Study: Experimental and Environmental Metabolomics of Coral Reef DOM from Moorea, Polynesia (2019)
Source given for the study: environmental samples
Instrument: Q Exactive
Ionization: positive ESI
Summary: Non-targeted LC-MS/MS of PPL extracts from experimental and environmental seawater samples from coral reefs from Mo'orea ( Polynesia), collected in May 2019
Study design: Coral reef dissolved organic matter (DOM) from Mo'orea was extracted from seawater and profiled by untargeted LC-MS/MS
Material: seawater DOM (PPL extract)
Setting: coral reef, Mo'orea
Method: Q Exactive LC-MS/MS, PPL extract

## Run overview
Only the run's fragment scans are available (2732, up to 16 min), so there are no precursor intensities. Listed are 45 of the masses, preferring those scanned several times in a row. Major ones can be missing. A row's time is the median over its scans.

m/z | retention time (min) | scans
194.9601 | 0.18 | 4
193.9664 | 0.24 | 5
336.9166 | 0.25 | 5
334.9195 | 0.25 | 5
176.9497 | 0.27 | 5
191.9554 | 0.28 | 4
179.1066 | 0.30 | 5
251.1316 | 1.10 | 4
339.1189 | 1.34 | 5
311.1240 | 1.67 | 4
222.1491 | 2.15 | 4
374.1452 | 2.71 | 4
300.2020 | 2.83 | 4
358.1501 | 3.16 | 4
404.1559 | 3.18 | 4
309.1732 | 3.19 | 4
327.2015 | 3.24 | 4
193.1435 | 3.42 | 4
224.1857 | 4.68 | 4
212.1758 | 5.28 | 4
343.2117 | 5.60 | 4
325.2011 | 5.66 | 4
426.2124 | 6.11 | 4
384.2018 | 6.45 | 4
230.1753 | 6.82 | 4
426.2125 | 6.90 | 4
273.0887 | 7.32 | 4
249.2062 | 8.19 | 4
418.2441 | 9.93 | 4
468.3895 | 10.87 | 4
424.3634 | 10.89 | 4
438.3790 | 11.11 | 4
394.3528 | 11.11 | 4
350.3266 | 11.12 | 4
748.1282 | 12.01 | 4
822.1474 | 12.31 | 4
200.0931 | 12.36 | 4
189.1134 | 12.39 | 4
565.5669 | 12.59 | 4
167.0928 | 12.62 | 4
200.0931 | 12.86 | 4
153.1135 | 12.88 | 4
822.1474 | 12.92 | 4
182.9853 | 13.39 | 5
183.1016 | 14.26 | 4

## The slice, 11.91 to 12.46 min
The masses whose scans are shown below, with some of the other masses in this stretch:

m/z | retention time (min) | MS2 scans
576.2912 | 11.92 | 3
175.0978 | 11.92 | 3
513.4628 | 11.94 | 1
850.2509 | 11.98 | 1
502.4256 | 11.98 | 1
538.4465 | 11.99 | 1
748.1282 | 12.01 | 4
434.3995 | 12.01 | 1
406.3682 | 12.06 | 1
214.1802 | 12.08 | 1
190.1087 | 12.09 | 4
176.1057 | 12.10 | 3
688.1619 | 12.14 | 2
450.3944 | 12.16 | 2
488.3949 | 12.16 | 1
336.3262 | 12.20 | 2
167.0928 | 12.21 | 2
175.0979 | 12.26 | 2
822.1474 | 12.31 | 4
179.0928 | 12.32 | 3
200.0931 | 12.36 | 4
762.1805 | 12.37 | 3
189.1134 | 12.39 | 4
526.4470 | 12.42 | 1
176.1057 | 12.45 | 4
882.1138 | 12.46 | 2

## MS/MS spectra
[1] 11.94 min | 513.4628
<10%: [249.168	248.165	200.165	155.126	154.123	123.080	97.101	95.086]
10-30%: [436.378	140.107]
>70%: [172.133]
Best ion formula, uncertain: C30H61N2O4+. Another ion of the same compound would help confirm this. Estimated probability 0.78.

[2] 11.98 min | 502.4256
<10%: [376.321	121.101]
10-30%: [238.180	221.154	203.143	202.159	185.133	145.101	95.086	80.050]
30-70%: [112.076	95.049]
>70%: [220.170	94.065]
Composition C32H56NO3+; not identified further. Estimated probability 0.94.

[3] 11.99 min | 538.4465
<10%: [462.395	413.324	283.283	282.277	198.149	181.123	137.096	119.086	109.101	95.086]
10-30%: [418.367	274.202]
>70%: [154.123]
C32H60NO5+; most likely C32H59NO5 as [M+H]+. No structure assigned. Estimated probability 0.97.
Candidates for C32H59NO5 [M+H]+, with the chance of each:
  0.16 CCCCCCCCC=CCCCCCCCC(=O)NCC1(CC(=O)OCCOCCOC)CCCCC1 (in silico)
  0.84 other

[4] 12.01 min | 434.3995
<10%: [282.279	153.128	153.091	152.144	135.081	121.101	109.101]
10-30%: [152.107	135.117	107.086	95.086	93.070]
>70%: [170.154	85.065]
Peaks explained: 170.154 C10H20NO+, 107.086 C8H11+, 93.070 C7H9+, 85.065 C5H9O+. Best ion formula, uncertain: C28H52NO2+. Estimated probability 0.82.

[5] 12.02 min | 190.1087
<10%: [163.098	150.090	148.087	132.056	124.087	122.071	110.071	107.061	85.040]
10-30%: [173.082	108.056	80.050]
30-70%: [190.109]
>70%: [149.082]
Composition C9H12N5+; not identified further. Estimated probability 0.99.

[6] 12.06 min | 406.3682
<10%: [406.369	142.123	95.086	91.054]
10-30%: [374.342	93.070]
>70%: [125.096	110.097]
C26H48NO2+; most likely C26H47NO2 as [M+H]+. No structure assigned. Estimated probability 0.86.

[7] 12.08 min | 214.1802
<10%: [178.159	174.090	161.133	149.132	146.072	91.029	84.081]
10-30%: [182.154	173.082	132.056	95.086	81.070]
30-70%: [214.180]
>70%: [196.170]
C12H24NO2+; most likely C12H23NO2 as [M+H]+. No structure assigned. Estimated probability 0.88.
Candidates for C12H23NO2 [M+H]+, with the chance of each:
  0.10 12-aminododec-5-enoic acid, NCCCCCCC=CCCCC(=O)O
  0.90 other

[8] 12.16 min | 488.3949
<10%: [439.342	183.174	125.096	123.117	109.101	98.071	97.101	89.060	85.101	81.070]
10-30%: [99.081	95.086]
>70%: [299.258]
Best ion formula, uncertain: C27H54NO6+.

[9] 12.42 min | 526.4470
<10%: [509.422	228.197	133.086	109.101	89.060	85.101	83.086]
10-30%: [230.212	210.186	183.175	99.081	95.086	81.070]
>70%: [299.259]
Assigned product ions: 299.259 C18H35O3+, 95.086 C7H11+. Best ion formula, uncertain: C31H60NO5+. Estimated probability 0.79.

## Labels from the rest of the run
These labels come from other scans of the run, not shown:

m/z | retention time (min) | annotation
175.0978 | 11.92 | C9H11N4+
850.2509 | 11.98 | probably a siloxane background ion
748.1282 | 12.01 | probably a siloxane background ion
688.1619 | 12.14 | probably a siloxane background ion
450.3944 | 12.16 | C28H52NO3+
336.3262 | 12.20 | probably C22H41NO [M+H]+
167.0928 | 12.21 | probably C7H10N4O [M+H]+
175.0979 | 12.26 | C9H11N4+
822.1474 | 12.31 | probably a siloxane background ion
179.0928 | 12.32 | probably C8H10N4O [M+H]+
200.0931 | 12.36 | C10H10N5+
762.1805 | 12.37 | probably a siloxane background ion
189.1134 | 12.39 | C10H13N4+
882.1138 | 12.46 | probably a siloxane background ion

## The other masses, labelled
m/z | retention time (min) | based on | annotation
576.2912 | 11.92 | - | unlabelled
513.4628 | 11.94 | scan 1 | tentatively C30H61N2O4+
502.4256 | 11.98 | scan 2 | C32H56NO3+
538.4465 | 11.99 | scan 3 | probably C32H59NO5 [M+H]+
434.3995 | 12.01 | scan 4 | tentatively C28H52NO2+
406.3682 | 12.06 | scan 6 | probably C26H47NO2 [M+H]+
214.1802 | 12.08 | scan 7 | probably C12H23NO2 [M+H]+
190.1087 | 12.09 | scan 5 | C9H12N5+
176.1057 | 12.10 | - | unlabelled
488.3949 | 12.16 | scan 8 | tentatively C27H54NO6+
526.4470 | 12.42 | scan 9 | tentatively C31H60NO5+
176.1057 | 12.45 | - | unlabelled